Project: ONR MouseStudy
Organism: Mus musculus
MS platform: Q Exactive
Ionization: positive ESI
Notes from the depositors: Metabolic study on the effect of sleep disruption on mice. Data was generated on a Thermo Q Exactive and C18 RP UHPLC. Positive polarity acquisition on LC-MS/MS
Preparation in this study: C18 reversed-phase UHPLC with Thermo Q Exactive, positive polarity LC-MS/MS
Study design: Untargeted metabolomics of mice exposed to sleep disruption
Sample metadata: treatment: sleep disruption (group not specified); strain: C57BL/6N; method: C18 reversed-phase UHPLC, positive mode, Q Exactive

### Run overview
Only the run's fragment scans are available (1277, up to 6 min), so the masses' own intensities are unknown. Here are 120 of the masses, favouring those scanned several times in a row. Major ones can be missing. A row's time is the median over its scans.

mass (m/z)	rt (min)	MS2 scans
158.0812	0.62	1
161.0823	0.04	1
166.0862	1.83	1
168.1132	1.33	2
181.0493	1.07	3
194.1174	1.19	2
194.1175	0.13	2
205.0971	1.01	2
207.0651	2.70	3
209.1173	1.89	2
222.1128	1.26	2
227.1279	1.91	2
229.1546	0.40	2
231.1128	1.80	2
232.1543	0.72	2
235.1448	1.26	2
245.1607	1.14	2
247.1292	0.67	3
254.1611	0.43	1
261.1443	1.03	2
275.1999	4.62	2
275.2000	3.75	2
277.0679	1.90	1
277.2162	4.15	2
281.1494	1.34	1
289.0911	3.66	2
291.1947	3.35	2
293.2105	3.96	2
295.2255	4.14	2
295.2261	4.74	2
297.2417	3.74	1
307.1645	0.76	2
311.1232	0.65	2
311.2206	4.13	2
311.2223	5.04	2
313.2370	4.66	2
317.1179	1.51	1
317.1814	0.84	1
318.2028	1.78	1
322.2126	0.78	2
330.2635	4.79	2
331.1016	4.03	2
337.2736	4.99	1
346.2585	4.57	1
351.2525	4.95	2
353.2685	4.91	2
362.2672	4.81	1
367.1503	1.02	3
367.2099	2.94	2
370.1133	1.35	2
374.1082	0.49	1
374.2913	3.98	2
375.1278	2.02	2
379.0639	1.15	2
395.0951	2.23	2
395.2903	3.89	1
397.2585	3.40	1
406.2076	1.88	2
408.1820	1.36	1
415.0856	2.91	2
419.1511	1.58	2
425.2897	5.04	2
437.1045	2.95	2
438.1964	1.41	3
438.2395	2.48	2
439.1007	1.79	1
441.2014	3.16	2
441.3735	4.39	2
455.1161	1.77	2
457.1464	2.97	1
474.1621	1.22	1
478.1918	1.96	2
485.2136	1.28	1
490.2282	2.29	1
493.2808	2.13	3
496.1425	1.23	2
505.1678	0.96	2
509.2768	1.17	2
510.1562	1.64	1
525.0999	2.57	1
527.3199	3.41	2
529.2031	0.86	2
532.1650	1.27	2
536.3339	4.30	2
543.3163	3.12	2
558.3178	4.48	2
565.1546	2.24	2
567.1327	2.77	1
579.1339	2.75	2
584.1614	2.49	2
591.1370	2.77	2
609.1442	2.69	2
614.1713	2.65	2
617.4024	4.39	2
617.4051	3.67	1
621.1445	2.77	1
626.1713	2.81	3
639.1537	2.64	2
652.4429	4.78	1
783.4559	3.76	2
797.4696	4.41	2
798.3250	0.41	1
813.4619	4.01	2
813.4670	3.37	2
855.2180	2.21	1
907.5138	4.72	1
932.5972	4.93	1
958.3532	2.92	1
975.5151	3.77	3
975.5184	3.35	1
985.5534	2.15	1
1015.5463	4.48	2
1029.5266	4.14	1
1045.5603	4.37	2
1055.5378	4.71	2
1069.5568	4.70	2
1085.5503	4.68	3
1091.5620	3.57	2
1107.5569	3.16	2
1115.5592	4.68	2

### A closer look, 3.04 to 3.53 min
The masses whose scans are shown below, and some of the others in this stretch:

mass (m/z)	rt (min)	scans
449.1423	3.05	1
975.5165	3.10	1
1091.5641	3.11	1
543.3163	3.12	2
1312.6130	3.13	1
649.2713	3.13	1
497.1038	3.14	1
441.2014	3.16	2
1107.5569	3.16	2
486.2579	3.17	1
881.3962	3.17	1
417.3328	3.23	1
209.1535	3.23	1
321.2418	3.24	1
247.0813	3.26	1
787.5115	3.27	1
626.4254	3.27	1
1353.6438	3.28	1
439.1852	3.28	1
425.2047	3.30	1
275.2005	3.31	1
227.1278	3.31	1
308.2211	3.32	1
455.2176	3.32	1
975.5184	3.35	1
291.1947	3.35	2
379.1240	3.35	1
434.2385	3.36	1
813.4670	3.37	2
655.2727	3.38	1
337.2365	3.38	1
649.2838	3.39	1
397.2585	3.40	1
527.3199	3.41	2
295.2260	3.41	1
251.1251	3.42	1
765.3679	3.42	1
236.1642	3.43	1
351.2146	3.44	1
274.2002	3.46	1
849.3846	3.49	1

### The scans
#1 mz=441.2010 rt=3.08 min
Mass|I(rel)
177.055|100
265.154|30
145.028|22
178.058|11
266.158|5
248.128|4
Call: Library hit: Diferuloyl putrescine; C24H28N2O6; [M+H]+; C(=Cc1ccc(O)c(OC)c1)C(=O)NCCCCNC(=O)C=Cc1ccc(O)c(OC)c1. Stereochemistry is not determined.
Fragment ions: 265.154 C14H21N2O3+ (piece *NCCCCNC(=O)C=Cc1ccc(O)c(OC)c1); 248.128 C14H18NO3+ (piece *CCCCNC(=O)C=Cc1ccc(O)c(OC)c1); 177.055 C10H9O3+ feruloyl acylium; 145.028 C9H5O2+

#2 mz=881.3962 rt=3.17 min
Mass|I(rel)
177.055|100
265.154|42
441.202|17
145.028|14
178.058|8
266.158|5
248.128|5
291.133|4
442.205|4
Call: Elutes with scan 1, and the two masses fit one molecule, C24H28N2O6, as [M+H]+ there and [2M+H]+ here. So this ion is probably C48H57N4O12+.
Fragment ions: 441.202 C24H29N2O6+; 265.154 C14H21N2O3+; 248.128 C14H18NO3+; 177.055 C10H9O3+; 145.028 C9H5O2+

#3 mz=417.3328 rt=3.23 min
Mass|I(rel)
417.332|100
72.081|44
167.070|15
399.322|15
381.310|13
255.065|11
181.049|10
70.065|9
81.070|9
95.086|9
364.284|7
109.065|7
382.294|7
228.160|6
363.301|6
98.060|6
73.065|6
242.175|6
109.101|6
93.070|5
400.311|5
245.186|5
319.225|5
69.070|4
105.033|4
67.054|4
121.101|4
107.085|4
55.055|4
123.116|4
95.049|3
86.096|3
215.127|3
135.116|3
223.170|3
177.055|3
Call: Ion formula C22H45N2O5+; adduct and structure open. (p = 0.99).
Fragment ions: 417.332 precursor; 399.322 C22H43N2O4+; 382.294 C22H40NO4+; 381.310 C22H41N2O3+; 364.284 C22H38NO3+; 363.301 C22H39N2O2+; 245.186 C12H25N2O3+; 242.175 C13H24NO3+; 228.160 C12H22NO3+; 223.170 C14H23O2+; 215.127 C11H19O4+; 181.049 C9H9O4+; 177.055 C10H9O3+; 167.070 C9H11O3+; 135.116 C10H15+; 123.116 C9H15+; 121.101 C9H13+; 109.101 C8H13+; 109.065 C7H9O+; 107.085 C8H11+; 105.033 C7H5O+; 98.060 C5H8NO+; 95.086 C7H11+; 95.049 C6H7O+; 93.070 C7H9+; 86.096 C5H12N+; 81.070 C6H9+; 73.065 C4H9O+; 72.081 C4H10N+; 70.065 C4H8N+; 69.070 C5H9+; 67.054 C5H7+; 55.055 C4H7+

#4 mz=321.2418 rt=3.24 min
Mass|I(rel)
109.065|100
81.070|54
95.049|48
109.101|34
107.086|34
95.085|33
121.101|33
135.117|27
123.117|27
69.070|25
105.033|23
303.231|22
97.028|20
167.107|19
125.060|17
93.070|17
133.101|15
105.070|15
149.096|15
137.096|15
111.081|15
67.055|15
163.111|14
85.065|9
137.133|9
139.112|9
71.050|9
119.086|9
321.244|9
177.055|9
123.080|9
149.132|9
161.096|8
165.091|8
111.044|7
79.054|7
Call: Likely formula C20H32O3 ([M+H]+, ion C20H33O3+). (p = 0.80).
Fragment ions: 321.244 precursor; 303.231 C20H31O2+; 167.107 C10H15O2+; 165.091 C10H13O2+; 163.111 C11H15O+; 161.096 C11H13O+; 149.132 C11H17+; 149.096 C10H13O+; 139.112 C9H15O+; 137.133 C10H17+; 137.096 C9H13O+; 135.117 C10H15+; 133.101 C10H13+; 125.060 C7H9O2+; 123.117 C9H15+; 123.080 C8H11O+; 121.101 C9H13+; 119.086 C9H11+; 111.081 C7H11O+; 111.044 C6H7O2+; 109.101 C8H13+; 109.065 C7H9O+; 107.086 C8H11+; 105.070 C8H9+; 105.033 C7H5O+; 97.028 C5H5O2+; 95.085 C7H11+; 95.049 C6H7O+; 93.070 C7H9+; 85.065 C5H9O+; 81.070 C6H9+; 79.054 C6H7+; 71.050 C4H7O+; 69.070 C5H9+; 67.055 C5H7+

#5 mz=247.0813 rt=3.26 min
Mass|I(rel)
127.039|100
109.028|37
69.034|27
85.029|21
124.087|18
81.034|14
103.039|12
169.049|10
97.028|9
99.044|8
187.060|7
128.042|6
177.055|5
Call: Ion formula C10H15O7+; adduct and structure open. (p = 1.00).
Fragment ions: 187.060 C8H11O5+; 169.049 C8H9O4+; 127.039 C6H7O3+; 109.028 C6H5O2+; 103.039 C4H7O3+; 99.044 C5H7O2+; 97.028 C5H5O2+; 85.029 C4H5O2+; 81.034 C5H5O+; 69.034 C4H5O+
Chance of each structure: 9% CC(=O)OC1C2COC(O2)C(OC(C)=O)C1O as [M+H]+; 5% cellulose acetate, CC(=O)OCC1OC(O)C(OC(C)=O)C(O)C1O as [M+H-H2O]+; 4% CC(=O)OC1C2OCC(O2)C(O)C1OC(C)=O as [M+H]+; 4% CC(=O)OCC1OC(O)(COC(C)=O)C(O)C1O as [M+H-H2O]+; 78% none of these

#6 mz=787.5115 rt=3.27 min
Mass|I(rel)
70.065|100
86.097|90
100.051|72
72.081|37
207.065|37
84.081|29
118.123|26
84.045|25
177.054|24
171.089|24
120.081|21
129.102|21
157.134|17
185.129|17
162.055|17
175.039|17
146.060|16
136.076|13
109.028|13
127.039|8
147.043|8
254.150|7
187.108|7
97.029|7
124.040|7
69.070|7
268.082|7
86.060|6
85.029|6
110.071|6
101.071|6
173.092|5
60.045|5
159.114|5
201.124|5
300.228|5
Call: Fragments with one fitting formula: 173.092 C7H13N2O3+, 136.076 C8H10NO+, 124.040 C6H6NO2+, 120.081 C8H10N+, 118.123 C6H16NO+, 101.071 C4H9N2O+, 97.029 C5H5O2+, 86.097 C5H12N+, 86.060 C4H8NO+, 85.029 C4H5O2+, 84.081 C5H10N+, 84.045 C4H6NO+, 72.081 C4H10N+, 70.065 C4H8N+, 69.070 C5H9+, 60.045 C2H6NO+. Formula: undetermined. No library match.

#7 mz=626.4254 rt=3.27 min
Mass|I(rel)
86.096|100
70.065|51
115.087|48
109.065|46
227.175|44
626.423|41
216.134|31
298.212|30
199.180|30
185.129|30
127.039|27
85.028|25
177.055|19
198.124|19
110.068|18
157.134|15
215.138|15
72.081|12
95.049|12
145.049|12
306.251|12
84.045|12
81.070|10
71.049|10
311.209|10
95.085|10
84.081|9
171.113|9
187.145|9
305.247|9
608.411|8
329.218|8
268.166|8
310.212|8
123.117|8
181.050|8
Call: Likely formula C30H55N7O7 ([M+H]+, ion C30H56N7O7+). (p = 0.94). Likely class: Carboxylic acids and derivatives.
Fragment ions: 626.423 precursor; 608.411 C30H54N7O6+; 329.218 C15H29N4O4+; 310.212 C16H28N3O3+; 306.251 C13H32N5O3+; 305.247 C20H33O2+; 298.212 C15H28N3O3+; 268.166 C13H22N3O3+; 227.175 C12H23N2O2+; 216.134 C9H18N3O3+; 215.138 C10H19N2O3+; 199.180 C11H23N2O+; 198.124 C9H16N3O2+; 187.145 C9H19N2O2+; 185.129 C9H17N2O2+; 177.055 C10H9O3+; 171.113 C8H15N2O2+; 157.134 C8H17N2O+; 145.049 C6H9O4+; 127.039 C6H7O3+; 123.117 C9H15+; 115.087 C5H11N2O+; 109.065 C7H9O+; 95.085 C7H11+; 95.049 C6H7O+; 86.096 C5H12N+; 85.028 C4H5O2+; 84.081 C5H10N+; 84.045 C4H6NO+; 81.070 C6H9+; 72.081 C4H10N+; 71.049 C4H7O+; 70.065 C4H8N+

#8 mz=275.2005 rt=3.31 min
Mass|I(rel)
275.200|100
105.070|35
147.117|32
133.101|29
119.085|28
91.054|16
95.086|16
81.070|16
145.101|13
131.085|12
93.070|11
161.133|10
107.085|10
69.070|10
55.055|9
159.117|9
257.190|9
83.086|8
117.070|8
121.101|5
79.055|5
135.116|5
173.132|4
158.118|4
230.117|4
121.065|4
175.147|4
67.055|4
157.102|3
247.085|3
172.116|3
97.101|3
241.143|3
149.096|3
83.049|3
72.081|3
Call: Ion formula C18H27O2+; adduct and structure open. (p = 1.00).
Fragment ions: 275.200 precursor; 257.190 C18H25O+; 175.147 C13H19+; 173.132 C13H17+; 161.133 C12H17+; 159.117 C12H15+; 157.102 C12H13+; 149.096 C10H13O+; 147.117 C11H15+; 145.101 C11H13+; 135.116 C10H15+; 133.101 C10H13+; 131.085 C10H11+; 121.101 C9H13+; 121.065 C8H9O+; 119.085 C9H11+; 117.070 C9H9+; 107.085 C8H11+; 105.070 C8H9+; 97.101 C7H13+; 95.086 C7H11+; 93.070 C7H9+; 91.054 C7H7+; 83.086 C6H11+; 83.049 C5H7O+; 81.070 C6H9+; 79.055 C6H7+; 69.070 C5H9+; 67.055 C5H7+; 55.055 C4H7+

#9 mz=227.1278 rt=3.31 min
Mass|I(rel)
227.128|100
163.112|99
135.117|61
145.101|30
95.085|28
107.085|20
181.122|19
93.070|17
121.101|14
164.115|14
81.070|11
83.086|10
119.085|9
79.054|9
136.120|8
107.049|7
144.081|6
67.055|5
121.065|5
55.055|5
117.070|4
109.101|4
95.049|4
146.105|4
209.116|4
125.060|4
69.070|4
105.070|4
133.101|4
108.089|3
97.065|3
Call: Likely formula C12H18O4 ([M+H]+, ion C12H19O4+). (p = 0.92).
Fragment ions: 227.128 precursor; 181.122 C11H17O2+; 163.112 C11H15O+; 145.101 C11H13+; 135.117 C10H15+; 121.101 C9H13+; 121.065 C8H9O+; 119.085 C9H11+; 117.070 C9H9+; 109.101 C8H13+; 107.085 C8H11+; 107.049 C7H7O+; 95.085 C7H11+; 95.049 C6H7O+; 93.070 C7H9+; 83.086 C6H11+; 81.070 C6H9+; 79.054 C6H7+; 67.055 C5H7+; 55.055 C4H7+

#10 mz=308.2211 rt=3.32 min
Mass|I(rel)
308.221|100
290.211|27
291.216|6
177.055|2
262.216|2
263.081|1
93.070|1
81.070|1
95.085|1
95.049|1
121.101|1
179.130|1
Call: Ion formula C18H30NO3+; adduct and structure open. (p = 0.99).
Fragment ions: 308.221 precursor; 290.211 C18H28NO2+; 262.216 C17H28NO+; 93.070 C7H9+

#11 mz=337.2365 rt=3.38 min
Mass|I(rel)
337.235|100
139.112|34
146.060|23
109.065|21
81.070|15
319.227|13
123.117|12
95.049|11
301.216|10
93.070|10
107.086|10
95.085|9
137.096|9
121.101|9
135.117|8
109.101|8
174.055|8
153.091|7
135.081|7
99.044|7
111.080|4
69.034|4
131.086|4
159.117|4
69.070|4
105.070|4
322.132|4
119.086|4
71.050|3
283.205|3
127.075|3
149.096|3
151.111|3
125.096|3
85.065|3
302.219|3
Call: Ion formula C20H33O4+; adduct and structure open. (p = 1.00).
Fragment ions: 337.235 precursor; 319.227 C20H31O3+; 301.216 C20H29O2+; 283.205 C20H27O+; 159.117 C12H15+; 153.091 C9H13O2+; 151.111 C10H15O+; 149.096 C10H13O+; 139.112 C9H15O+; 137.096 C9H13O+; 135.117 C10H15+; 135.081 C9H11O+; 131.086 C10H11+; 127.075 C7H11O2+; 125.096 C8H13O+; 123.117 C9H15+; 121.101 C9H13+; 119.086 C9H11+; 111.080 C7H11O+; 109.101 C8H13+; 109.065 C7H9O+; 107.086 C8H11+; 105.070 C8H9+; 99.044 C5H7O2+; 95.085 C7H11+; 95.049 C6H7O+; 93.070 C7H9+; 85.065 C5H9O+; 81.070 C6H9+; 71.050 C4H7O+; 69.070 C5H9+; 69.034 C4H5O+

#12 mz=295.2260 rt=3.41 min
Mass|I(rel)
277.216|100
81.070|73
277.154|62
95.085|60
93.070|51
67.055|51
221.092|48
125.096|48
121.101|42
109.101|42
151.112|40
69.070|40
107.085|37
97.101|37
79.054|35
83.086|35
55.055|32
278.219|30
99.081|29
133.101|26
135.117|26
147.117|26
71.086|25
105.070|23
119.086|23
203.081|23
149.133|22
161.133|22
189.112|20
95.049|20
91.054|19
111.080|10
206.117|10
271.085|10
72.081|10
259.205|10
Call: Ion formula C18H31O3+; adduct and structure open. (p = 1.00).
Fragment ions: 277.216 C18H29O2+; 259.205 C18H27O+; 161.133 C12H17+; 151.112 C10H15O+; 149.133 C11H17+; 147.117 C11H15+; 135.117 C10H15+; 133.101 C10H13+; 125.096 C8H13O+; 121.101 C9H13+; 119.086 C9H11+; 111.080 C7H11O+; 109.101 C8H13+; 107.085 C8H11+; 105.070 C8H9+; 99.081 C6H11O+; 97.101 C7H13+; 95.085 C7H11+; 95.049 C6H7O+; 93.070 C7H9+; 91.054 C7H7+; 83.086 C6H11+; 81.070 C6H9+; 79.054 C6H7+; 71.086 C5H11+; 69.070 C5H9+; 67.055 C5H7+; 55.055 C4H7+

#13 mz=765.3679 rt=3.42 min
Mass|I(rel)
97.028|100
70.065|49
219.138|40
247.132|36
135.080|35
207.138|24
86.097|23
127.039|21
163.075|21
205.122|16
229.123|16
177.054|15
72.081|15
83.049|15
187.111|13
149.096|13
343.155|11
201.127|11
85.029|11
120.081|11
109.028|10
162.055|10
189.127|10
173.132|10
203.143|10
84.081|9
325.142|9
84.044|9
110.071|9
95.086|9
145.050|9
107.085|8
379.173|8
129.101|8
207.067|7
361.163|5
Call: Fragments with one fitting formula: 173.132 C13H17+, 149.096 C10H13O+, 120.081 C8H10N+, 110.071 C5H8N3+, 107.085 C8H11+, 95.086 C7H11+, 86.097 C5H12N+, 85.029 C4H5O2+, 84.081 C5H10N+, 84.044 C4H6NO+, 83.049 C5H7O+, 72.081 C4H10N+, 70.065 C4H8N+. Formula: undetermined. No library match.

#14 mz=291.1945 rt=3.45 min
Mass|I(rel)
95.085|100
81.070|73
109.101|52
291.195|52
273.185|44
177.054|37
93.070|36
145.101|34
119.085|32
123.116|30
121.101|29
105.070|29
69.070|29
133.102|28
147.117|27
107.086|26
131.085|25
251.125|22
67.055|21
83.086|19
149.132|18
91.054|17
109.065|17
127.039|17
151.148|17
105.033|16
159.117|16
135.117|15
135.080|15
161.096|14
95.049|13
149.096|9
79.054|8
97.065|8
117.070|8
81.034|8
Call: Ion formula C18H27O3+; adduct and structure open. (p = 0.99).
Fragment ions: 291.195 precursor; 273.185 C18H25O2+; 177.054 C10H9O3+; 161.096 C11H13O+; 159.117 C12H15+; 151.148 C11H19+; 149.132 C11H17+; 149.096 C10H13O+; 147.117 C11H15+; 145.101 C11H13+; 135.117 C10H15+; 135.080 C9H11O+; 133.102 C10H13+; 131.085 C10H11+; 127.039 C6H7O3+; 123.116 C9H15+; 121.101 C9H13+; 119.085 C9H11+; 117.070 C9H9+; 109.101 C8H13+; 109.065 C7H9O+; 107.086 C8H11+; 105.070 C8H9+; 105.033 C7H5O+; 97.065 C6H9O+; 95.085 C7H11+; 95.049 C6H7O+; 93.070 C7H9+; 91.054 C7H7+; 83.086 C6H11+; 81.070 C6H9+; 81.034 C5H5O+; 79.054 C6H7+; 69.070 C5H9+; 67.055 C5H7+

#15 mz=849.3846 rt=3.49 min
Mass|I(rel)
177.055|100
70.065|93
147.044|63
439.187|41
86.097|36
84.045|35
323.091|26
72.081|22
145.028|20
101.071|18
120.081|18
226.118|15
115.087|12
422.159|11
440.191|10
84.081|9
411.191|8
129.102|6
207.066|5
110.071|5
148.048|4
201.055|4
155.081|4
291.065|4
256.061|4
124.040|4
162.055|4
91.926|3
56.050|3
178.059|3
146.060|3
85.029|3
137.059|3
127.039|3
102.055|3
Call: Fragments with one fitting formula: 129.102 C6H13N2O+, 120.081 C8H10N+, 115.087 C5H11N2O+, 101.071 C4H9N2O+, 86.097 C5H12N+, 84.081 C5H10N+, 84.045 C4H6NO+, 72.081 C4H10N+, 70.065 C4H8N+. Formula: undetermined. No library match.

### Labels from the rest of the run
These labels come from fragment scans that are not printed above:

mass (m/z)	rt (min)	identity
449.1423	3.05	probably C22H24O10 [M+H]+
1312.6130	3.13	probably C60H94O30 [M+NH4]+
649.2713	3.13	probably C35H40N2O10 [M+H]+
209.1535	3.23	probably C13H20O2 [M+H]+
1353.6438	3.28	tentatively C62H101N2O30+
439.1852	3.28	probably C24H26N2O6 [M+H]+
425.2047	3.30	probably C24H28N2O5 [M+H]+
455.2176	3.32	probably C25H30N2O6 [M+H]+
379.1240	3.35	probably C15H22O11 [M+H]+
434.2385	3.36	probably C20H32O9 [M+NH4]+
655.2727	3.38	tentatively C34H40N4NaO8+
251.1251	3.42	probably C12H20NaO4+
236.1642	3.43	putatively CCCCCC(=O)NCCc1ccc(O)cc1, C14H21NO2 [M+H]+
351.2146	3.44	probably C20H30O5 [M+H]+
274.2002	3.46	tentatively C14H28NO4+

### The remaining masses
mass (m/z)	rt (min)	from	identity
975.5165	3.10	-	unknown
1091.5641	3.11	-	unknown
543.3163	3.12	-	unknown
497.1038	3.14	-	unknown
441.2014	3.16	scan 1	putatively Diferuloyl putrescine, C24H28N2O6 [M+H]+
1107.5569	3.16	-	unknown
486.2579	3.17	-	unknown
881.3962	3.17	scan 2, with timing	probably [2M+H]+ of the molecule that gives 441.2014 (putatively Diferuloyl putrescine)
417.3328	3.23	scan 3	C22H45N2O5+
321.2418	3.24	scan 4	probably C20H32O3 [M+H]+
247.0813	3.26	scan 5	C10H15O7+
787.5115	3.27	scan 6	unknown
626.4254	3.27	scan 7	probably C30H55N7O7 [M+H]+
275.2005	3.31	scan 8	C18H27O2+
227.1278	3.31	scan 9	probably C12H18O4 [M+H]+
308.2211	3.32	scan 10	C18H30NO3+
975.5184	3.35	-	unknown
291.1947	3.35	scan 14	C18H27O3+
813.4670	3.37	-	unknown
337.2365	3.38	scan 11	C20H33O4+
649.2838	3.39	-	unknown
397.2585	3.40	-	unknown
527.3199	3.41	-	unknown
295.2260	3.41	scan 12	C18H31O3+
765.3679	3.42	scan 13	unknown
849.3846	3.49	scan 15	unknown

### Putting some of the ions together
- At 3.16 min, 2 masses probably come from one molecule, putatively Diferuloyl putrescine (C24H28N2O6): 441.2014 [M+H]+ and 881.3962 [2M+H]+.